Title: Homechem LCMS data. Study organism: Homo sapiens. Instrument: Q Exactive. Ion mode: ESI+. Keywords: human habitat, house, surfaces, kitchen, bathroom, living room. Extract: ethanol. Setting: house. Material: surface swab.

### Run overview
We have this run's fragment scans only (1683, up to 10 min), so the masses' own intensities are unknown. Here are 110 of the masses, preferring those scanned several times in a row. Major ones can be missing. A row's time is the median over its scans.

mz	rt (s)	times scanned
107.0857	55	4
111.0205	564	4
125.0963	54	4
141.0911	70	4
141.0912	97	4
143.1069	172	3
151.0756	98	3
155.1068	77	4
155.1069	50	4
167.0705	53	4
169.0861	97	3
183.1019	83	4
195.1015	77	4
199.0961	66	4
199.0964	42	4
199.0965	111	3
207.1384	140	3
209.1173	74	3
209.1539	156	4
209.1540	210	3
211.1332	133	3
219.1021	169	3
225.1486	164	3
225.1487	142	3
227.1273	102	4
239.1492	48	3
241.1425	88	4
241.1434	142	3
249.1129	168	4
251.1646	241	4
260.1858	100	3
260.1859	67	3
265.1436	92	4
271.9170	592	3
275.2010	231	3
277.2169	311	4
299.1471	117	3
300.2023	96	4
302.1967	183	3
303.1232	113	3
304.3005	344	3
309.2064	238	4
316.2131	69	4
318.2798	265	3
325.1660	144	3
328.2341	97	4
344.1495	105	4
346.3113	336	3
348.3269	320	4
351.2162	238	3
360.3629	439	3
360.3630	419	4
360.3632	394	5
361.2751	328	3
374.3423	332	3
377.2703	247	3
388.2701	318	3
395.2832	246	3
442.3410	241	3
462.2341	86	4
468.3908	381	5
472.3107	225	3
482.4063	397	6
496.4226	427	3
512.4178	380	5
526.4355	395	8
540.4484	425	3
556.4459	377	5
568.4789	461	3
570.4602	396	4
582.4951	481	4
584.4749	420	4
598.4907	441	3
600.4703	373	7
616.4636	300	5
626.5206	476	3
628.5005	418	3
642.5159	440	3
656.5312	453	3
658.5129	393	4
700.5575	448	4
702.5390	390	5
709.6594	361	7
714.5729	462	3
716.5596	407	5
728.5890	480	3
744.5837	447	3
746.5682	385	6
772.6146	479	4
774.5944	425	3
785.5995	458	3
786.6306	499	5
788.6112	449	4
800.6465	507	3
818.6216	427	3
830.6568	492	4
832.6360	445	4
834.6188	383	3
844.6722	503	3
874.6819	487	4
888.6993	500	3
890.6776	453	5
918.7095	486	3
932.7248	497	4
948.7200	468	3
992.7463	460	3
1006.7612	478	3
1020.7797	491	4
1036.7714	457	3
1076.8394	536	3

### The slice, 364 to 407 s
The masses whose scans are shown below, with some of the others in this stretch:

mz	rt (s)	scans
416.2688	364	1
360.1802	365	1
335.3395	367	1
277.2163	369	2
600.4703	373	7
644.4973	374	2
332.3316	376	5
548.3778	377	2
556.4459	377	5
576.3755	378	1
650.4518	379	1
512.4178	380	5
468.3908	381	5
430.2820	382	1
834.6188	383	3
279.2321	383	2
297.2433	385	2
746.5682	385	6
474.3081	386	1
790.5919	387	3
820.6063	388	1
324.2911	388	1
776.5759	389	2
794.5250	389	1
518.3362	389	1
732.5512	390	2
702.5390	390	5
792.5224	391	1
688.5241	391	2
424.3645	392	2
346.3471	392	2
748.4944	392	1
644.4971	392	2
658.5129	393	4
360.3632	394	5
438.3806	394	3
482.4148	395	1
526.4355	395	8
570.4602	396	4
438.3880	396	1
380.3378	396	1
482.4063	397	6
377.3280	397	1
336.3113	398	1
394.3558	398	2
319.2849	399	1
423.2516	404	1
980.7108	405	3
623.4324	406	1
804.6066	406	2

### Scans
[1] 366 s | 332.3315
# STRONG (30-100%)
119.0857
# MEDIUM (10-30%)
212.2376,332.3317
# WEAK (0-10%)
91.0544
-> The ion is C23H42N+. (p = 1.00). Class: Benzene and substituted derivatives.
Peak formulas, by exact mass: m/z 91.0544 C7H7+; m/z 119.0857 C9H11+; m/z 212.2376 C14H30N+ (C9H12 lost); m/z 332.3317 precursor

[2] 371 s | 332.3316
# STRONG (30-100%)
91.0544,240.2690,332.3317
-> Benzyl-dimethyl-tetradecylammonium, CCCCCCCCCCCCCC[N+](C)(C)Cc1ccccc1 or a close isomer (C23H42N, [M]+). (p = 0.99). Class: Benzene and substituted derivatives.
Peak formulas, by exact mass: m/z 91.0544 C7H7+; m/z 240.2690 C16H34N+ (C7H8 lost); m/z 332.3317 precursor

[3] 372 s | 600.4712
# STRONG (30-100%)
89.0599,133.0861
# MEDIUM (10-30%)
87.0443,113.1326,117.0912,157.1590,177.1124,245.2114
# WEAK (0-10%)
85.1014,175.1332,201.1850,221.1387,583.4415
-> Formula C30H62O10, ion [M+NH4]+. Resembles Polidocanol (CCCCCCCCCCCCOCCOCCOCCOCCOCCOCCOCCOCCOCCO) but not peak for peak; possibly an isomer. The spectrum does not place double bonds or branches. (Organic oxygen compounds / Organooxygen compounds).
Peak formulas, by exact mass: m/z 85.1014 C6H13+; m/z 87.0443 C4H7O2+; m/z 89.0599 C4H9O2+; m/z 113.1326 C8H17+; m/z 117.0912 C6H13O2+; m/z 133.0861 C6H13O3+; m/z 177.1124 C8H17O4+; m/z 221.1387 C10H21O5+; m/z 583.4415 C30H63O10+ (NH3 lost)

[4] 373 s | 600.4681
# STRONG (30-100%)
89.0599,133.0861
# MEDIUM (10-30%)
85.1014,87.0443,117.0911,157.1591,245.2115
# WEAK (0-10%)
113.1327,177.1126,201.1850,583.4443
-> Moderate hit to Polidocanol, C(COCCOCCOCCOCCOCCOCCCCCCCCCCCC)OCCOCCOCCO; C30H62O10 as [M+NH4]+. The formula is firmer than the structure. Chain, branch and double-bond positions are not determined.
Peak formulas, by exact mass: m/z 85.1014 C6H13+; m/z 87.0443 C4H7O2+; m/z 89.0599 C4H9O2+; m/z 113.1327 C8H17+; m/z 117.0911 C6H13O2+; m/z 133.0861 C6H13O3+; m/z 177.1126 C8H17O4+

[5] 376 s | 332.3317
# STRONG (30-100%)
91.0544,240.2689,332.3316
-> Benzyl-dimethyl-tetradecylammonium, CCCCCCCCCCCCCC[N+](C)(C)Cc1ccccc1 or a close isomer (C23H42N, [M]+). (p = 0.99). Class: Benzene and substituted derivatives.
Peak formulas, by exact mass: m/z 91.0544 C7H7+; m/z 240.2689 C16H34N+ (C7H8 lost); m/z 332.3316 precursor

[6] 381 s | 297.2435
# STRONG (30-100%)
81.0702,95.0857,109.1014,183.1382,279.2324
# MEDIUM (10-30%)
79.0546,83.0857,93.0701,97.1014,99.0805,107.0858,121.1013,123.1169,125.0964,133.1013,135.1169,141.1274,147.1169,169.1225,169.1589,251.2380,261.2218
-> The ion is C18H33O3+. (p = 1.00).
Peak formulas, by exact mass: m/z 79.0546 C6H7+; m/z 81.0702 C6H9+; m/z 83.0857 C6H11+; m/z 93.0701 C7H9+; m/z 95.0857 C7H11+; m/z 97.1014 C7H13+; m/z 99.0805 C6H11O+ (C12H22O2 lost); m/z 107.0858 C8H11+ (C10H22O3 lost); m/z 109.1014 C8H13+ (C10H20O3 lost); m/z 121.1013 C9H13+ (C9H20O3 lost); m/z 123.1169 C9H15+ (C9H18O3 lost); m/z 125.0964 C8H13O+ (C10H20O2 lost); m/z 133.1013 C10H13+; m/z 135.1169 C10H15+ (C8H18O3 lost); m/z 141.1274 C9H17O+ (C9H16O2 lost); m/z 147.1169 C11H15+; m/z 169.1225 C10H17O2+ (C8H16O lost); m/z 169.1589 C11H21O+ (C7H12O2 lost); m/z 183.1382 C11H19O2+ (C7H14O lost); m/z 251.2380 C17H31O+ (CH2O2 lost); m/z 261.2218 C18H29O+ (2 H2O lost); m/z 279.2324 C18H31O2+ (H2O lost)

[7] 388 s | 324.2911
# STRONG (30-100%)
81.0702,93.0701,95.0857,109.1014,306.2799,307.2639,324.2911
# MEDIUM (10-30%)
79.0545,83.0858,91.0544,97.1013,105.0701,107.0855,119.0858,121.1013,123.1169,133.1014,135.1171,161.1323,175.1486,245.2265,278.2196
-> Likely formula C20H37NO2 ([M+H]+, ion C20H38NO2+). (p = 0.96).
Peak formulas, by exact mass: m/z 79.0545 C6H7+; m/z 81.0702 C6H9+; m/z 83.0858 C6H11+; m/z 91.0544 C7H7+; m/z 93.0701 C7H9+; m/z 95.0857 C7H11+; m/z 97.1013 C7H13+; m/z 105.0701 C8H9+; m/z 107.0855 C8H11+; m/z 109.1014 C8H13+; m/z 119.0858 C9H11+; m/z 121.1013 C9H13+; m/z 123.1169 C9H15+; m/z 133.1014 C10H13+; m/z 135.1171 C10H15+ (C10H23NO2 lost); m/z 161.1323 C12H17+; m/z 175.1486 C13H19+; m/z 245.2265 C18H29+; m/z 306.2799 C20H36NO+ (H2O lost); m/z 307.2639 C20H35O2+ (NH3 lost); m/z 324.2911 precursor

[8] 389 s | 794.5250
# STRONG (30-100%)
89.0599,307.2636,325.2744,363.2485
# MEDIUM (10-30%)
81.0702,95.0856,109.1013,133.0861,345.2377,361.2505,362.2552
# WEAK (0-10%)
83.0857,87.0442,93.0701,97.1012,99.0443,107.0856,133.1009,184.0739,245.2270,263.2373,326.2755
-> Low-mass fragments fit 133.1009 C10H13+, 133.0861 C6H13O3+, 109.1013 C8H13+, 107.0856 C8H11+, 99.0443 C5H7O2+, 97.1012 C7H13+, 95.0856 C7H11+, 93.0701 C7H9+, 89.0599 C4H9O2+, 87.0442 C4H7O2+, 83.0857 C6H11+, 81.0702 C6H9+.

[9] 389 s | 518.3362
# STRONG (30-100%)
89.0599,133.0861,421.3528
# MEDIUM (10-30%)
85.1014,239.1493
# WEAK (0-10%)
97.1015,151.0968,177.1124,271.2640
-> Likely CCCCCCCCCCCCCOCCOCCOCCOCCOCCOS(=O)(=O)O or a close isomer (C23H48O9S, [M+NH4]+). (p = 0.70). Class: Organic sulfuric acids and derivatives.
Peak formulas, by exact mass: m/z 85.1014 C6H13+; m/z 89.0599 C4H9O2+; m/z 97.1015 C7H13+; m/z 133.0861 C6H13O3+; m/z 151.0968 C6H15O4+; m/z 177.1124 C8H17O4+; m/z 239.1493 C10H23O6+; m/z 271.2640 C17H35O2+; m/z 421.3528 C23H49O6+ (H3NO3S lost)

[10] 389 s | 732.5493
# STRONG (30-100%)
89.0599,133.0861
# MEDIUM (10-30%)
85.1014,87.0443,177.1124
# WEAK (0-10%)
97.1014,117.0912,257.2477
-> Tentatively CCCCCCCCCCCCOCCOCCOCCOCCOCCOCCOCCOCCOCCOCCOCCOCCO or a related isomer (C36H74O13, [M+NH4]+). (p = 0.55). Class: Organooxygen compounds.
Peak formulas, by exact mass: m/z 85.1014 C6H13+; m/z 87.0443 C4H7O2+; m/z 89.0599 C4H9O2+; m/z 97.1014 C7H13+; m/z 117.0912 C6H13O2+; m/z 133.0861 C6H13O3+; m/z 177.1124 C8H17O4+; m/z 257.2477 C16H33O2+

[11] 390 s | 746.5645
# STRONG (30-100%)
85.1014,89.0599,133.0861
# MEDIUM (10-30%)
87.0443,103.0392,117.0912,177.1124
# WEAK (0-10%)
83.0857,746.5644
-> Tentatively CCCCCCCCCCCCCOCCOCCOCCOCCOCCOCCOCCOCCOCCOCCOCCOCCO or a related isomer (C37H76O13, [M+NH4]+). (p = 0.50).
Peak formulas, by exact mass: m/z 83.0857 C6H11+; m/z 85.1014 C6H13+; m/z 87.0443 C4H7O2+; m/z 89.0599 C4H9O2+; m/z 103.0392 C4H7O3+; m/z 117.0912 C6H13O2+; m/z 133.0861 C6H13O3+; m/z 177.1124 C8H17O4+; m/z 746.5644 precursor
Possible structures for C37H76O13 [M+NH4]+ (probability): CCCCCCCCCCCCCOCCOCCOCCOCCOCCOCCOCCOCCOCCOCCOCCOCCO: 0.37; CC(C)CCCCCCCCCCOCCOCCOCCOCCOCCOCCOCCOCCOCCOCCOCCOCCO: 0.04; none of these: 0.59

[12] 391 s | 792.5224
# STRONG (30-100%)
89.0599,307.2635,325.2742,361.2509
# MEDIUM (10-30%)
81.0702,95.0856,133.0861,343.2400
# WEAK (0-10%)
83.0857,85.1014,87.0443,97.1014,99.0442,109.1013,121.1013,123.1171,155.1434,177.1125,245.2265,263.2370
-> Low-mass fragments fit 133.0861 C6H13O3+, 109.1013 C8H13+, 97.1014 C7H13+, 95.0856 C7H11+, 89.0599 C4H9O2+, 87.0443 C4H7O2+, 83.0857 C6H11+, 81.0702 C6H9+.

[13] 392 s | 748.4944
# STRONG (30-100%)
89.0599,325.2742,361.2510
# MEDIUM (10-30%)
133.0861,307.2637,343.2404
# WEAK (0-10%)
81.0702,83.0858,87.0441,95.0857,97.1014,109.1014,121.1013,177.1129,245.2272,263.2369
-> Low-mass fragments fit 133.0861 C6H13O3+, 109.1014 C8H13+, 95.0857 C7H11+, 89.0599 C4H9O2+, 81.0702 C6H9+.

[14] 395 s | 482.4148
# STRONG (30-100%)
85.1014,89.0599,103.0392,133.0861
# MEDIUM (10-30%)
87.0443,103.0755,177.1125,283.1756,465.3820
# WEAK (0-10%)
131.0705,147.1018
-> Low-mass fragments fit 147.1018 C7H15O3+, 133.0861 C6H13O3+, 131.0705 C6H11O3+, 103.0755 C5H11O2+, 103.0392 C4H7O3+, 89.0599 C4H9O2+, 87.0443 C4H7O2+, 85.1014 C6H13+.

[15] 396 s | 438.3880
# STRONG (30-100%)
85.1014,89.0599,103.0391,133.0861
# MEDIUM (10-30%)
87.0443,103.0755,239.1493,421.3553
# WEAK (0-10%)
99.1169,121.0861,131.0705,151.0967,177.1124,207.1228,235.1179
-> Low-mass fragments fit 133.0861 C6H13O3+, 131.0705 C6H11O3+, 121.0861 C5H13O3+, 103.0755 C5H11O2+, 103.0391 C4H7O3+, 89.0599 C4H9O2+, 87.0443 C4H7O2+, 85.1014 C6H13+.

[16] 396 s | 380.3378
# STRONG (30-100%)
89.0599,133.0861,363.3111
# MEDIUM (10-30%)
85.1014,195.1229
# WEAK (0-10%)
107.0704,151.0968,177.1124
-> Likely 3,6,9,12-Tetraoxatetracosan-1-ol, CCCCCCCCCCCCOCCOCCOCCOCCO or a close isomer (C20H42O5, [M+NH4]+). (p = 0.83). Class: Organooxygen compounds.
Peak formulas, by exact mass: m/z 85.1014 C6H13+; m/z 107.0704 C4H11O3+; m/z 151.0968 C6H15O4+; m/z 195.1229 C8H19O5+ (C12H27N lost); m/z 363.3111 C20H43O5+ (NH3 lost)

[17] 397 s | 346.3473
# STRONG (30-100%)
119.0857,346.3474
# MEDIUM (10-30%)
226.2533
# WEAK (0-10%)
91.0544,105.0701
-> The ion is C24H44N+. (p = 1.00).
Peak formulas, by exact mass: m/z 91.0544 C7H7+; m/z 105.0701 C8H9+; m/z 119.0857 C9H11+; m/z 226.2533 C15H32N+ (C9H12 lost); m/z 346.3474 precursor

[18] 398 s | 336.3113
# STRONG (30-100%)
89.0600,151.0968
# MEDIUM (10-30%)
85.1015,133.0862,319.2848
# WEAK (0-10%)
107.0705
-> Likely Triethylene Glycol Monododecyl Ether, CCCCCCCCCCCCOCCOCCOCCO or a close isomer (C18H38O4, [M+NH4]+). (p = 0.72). Class: Organooxygen compounds.
Peak formulas, by exact mass: m/z 85.1015 C6H13+; m/z 107.0705 C4H11O3+; m/z 151.0968 C6H15O4+ (C12H27N lost); m/z 319.2848 C18H39O4+ (NH3 lost)

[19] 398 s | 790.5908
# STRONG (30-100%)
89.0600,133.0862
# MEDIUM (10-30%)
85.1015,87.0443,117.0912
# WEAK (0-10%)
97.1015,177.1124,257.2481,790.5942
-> Likely formula C39H80O14 ([M+NH4]+, ion C39H84NO14+). (p = 0.83).
Peak formulas, by exact mass: m/z 85.1015 C6H13+; m/z 87.0443 C4H7O2+; m/z 89.0600 C4H9O2+; m/z 97.1015 C7H13+; m/z 117.0912 C6H13O2+; m/z 133.0862 C6H13O3+; m/z 177.1124 C8H17O4+; m/z 257.2481 C16H33O2+; m/z 790.5942 precursor
Possible structures for C39H80O14 [M+NH4]+ (probability): CCCCCCCCCCCCCOCCOCCOCCOCCOCCOCCOCCOCCOCCOCCOCCOCCOCCO: 0.45; CC(C)CCCCCCCCCCOCCOCCOCCOCCOCCOCCOCCOCCOCCOCCOCCOCCOCCO: 0.05; none of these: 0.50

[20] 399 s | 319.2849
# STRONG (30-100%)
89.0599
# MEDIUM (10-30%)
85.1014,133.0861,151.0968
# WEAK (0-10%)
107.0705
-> Comes out with scan 18, and together they fit one molecule, C18H38O4, as [M+NH4]+ there and [M+H]+ here. [M+H]+, C18H38O4, CCCCCCCCCCCCOCCOCCOCCO, Triethylene Glycol Monododecyl Ether [level 2] Chain, branch and double-bond positions are not determined.
Peak formulas, by exact mass: m/z 85.1014 C6H13+; m/z 107.0705 C4H11O3+; m/z 151.0968 C6H15O4+ (C12H24 lost)

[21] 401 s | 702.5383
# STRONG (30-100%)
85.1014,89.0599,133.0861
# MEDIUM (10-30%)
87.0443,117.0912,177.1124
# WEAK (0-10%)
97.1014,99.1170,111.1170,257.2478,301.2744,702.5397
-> Likely formula C35H72O12 ([M+NH4]+, ion C35H76NO12+). (p = 0.79).
Peak formulas, by exact mass: m/z 85.1014 C6H13+; m/z 87.0443 C4H7O2+; m/z 89.0599 C4H9O2+; m/z 97.1014 C7H13+; m/z 99.1170 C7H15+; m/z 111.1170 C8H15+; m/z 117.0912 C6H13O2+; m/z 133.0861 C6H13O3+; m/z 177.1124 C8H17O4+; m/z 257.2478 C16H33O2+; m/z 301.2744 C18H37O3+; m/z 702.5397 precursor
Possible structures for C35H72O12 [M+NH4]+ (probability): CCCCCCCCCCCCCOCCOCCOCCOCCOCCOCCOCCOCCOCCOCCOCCO: 0.47; CC(C)CCCCCCCCCCOCCOCCOCCOCCOCCOCCOCCOCCOCCOCCOCCO: 0.04; none of these: 0.49

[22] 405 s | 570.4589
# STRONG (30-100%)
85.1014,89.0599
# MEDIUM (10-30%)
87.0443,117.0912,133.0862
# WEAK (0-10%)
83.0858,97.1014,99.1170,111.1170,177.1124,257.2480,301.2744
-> Likely formula C29H60O9 ([M+NH4]+, ion C29H64NO9+). (p = 1.00). Class: Organooxygen compounds.
Peak formulas, by exact mass: m/z 83.0858 C6H11+; m/z 85.1014 C6H13+; m/z 87.0443 C4H7O2+; m/z 89.0599 C4H9O2+; m/z 97.1014 C7H13+; m/z 99.1170 C7H15+; m/z 111.1170 C8H15+; m/z 117.0912 C6H13O2+; m/z 133.0862 C6H13O3+; m/z 177.1124 C8H17O4+; m/z 257.2480 C16H33O2+; m/z 301.2744 C18H37O3+
Possible structures for C29H60O9 [M+NH4]+ (probability): CCCCCCCCCCCCCOCCOCCOCCOCCOCCOCCOCCOCCO: 0.24; CCCCCCCCCCCCOCCOCCOCCOCCOCCOCCOCCOCCOC: 0.04; CC(C)CCCCCCCCCCOCCOCCOCCOCCOCCOCCOCCOCCO: 0.03; none of these: 0.69

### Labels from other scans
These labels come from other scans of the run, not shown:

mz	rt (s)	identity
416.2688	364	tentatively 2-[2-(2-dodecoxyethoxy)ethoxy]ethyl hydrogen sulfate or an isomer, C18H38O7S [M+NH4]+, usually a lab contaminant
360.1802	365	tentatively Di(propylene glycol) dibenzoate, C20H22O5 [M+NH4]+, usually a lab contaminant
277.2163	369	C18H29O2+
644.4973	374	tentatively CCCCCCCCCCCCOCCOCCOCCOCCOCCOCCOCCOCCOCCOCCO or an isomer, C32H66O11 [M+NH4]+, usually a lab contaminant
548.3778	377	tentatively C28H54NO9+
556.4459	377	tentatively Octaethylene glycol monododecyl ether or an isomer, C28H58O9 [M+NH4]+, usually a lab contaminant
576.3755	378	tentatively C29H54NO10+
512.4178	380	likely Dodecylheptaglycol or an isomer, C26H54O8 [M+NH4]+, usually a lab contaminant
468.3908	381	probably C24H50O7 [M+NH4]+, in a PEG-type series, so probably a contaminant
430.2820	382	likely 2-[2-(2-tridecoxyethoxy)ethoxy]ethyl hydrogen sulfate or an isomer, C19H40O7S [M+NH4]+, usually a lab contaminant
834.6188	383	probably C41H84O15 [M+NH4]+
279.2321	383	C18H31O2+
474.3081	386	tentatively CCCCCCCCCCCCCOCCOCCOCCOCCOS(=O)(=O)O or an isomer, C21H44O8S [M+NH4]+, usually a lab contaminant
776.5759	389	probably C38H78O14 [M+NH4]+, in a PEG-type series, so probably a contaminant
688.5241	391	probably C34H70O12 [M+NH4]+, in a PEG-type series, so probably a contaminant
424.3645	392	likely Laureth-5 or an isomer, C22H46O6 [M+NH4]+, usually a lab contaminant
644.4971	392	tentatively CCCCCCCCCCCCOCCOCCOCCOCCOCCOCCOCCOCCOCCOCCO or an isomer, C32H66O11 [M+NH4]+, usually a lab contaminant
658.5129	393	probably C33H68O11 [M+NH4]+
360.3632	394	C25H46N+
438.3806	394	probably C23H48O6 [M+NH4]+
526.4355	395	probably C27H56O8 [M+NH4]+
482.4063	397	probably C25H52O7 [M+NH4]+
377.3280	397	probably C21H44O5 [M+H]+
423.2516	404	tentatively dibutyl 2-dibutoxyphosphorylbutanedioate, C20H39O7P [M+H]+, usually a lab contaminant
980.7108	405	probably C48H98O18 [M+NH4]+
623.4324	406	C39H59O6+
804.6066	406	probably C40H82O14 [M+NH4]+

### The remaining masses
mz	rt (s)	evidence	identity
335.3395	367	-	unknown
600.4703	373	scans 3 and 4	tentatively Polidocanol or an isomer, C30H62O10 [M+NH4]+, usually a lab contaminant
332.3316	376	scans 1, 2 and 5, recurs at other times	Benzyl-dimethyl-tetradecylammonium or an isomer, C23H42N [M]+, usually a lab contaminant (perhaps background, or a peak's tail)
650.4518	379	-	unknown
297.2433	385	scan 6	C18H33O3+
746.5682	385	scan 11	tentatively CCCCCCCCCCCCCOCCOCCOCCOCCOCCOCCOCCOCCOCCOCCOCCOCCO or an isomer, C37H76O13 [M+NH4]+, usually a lab contaminant
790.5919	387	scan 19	probably C39H80O14 [M+NH4]+
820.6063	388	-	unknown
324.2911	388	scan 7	probably C20H37NO2 [M+H]+
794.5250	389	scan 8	unknown
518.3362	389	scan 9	likely CCCCCCCCCCCCCOCCOCCOCCOCCOCCOS(=O)(=O)O or an isomer, C23H48O9S [M+NH4]+, usually a lab contaminant
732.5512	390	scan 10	tentatively CCCCCCCCCCCCOCCOCCOCCOCCOCCOCCOCCOCCOCCOCCOCCOCCO or an isomer, C36H74O13 [M+NH4]+, usually a lab contaminant
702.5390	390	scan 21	probably C35H72O12 [M+NH4]+
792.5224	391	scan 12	unknown
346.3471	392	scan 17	C24H44N+
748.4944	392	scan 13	unknown
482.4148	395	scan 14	unknown
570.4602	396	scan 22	probably C29H60O9 [M+NH4]+
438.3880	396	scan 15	unknown
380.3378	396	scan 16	likely 3,6,9,12-Tetraoxatetracosan-1-ol or an isomer, C20H42O5 [M+NH4]+, usually a lab contaminant
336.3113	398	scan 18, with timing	probably [M+NH4]+ of the molecule that gives 319.2849 (putatively Triethylene Glycol Monododecyl Ether or an isomer), usually a lab contaminant
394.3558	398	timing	probably [M+NH4]+ of the molecule that gives 377.3280 (C21H44O5)
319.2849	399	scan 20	putatively Triethylene Glycol Monododecyl Ether or an isomer, C18H38O4 [M+H]+, usually a lab contaminant

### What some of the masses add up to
- At 397 s, 2 masses probably come from one molecule, C21H44O5: 377.3280 [M+H]+ and 394.3558 [M+NH4]+.
- At 399 s, 2 masses probably come from one molecule, putatively Triethylene Glycol Monododecyl Ether or an isomer (C18H38O4), usually a lab contaminant: 319.2849 [M+H]+ and 336.3113 [M+NH4]+.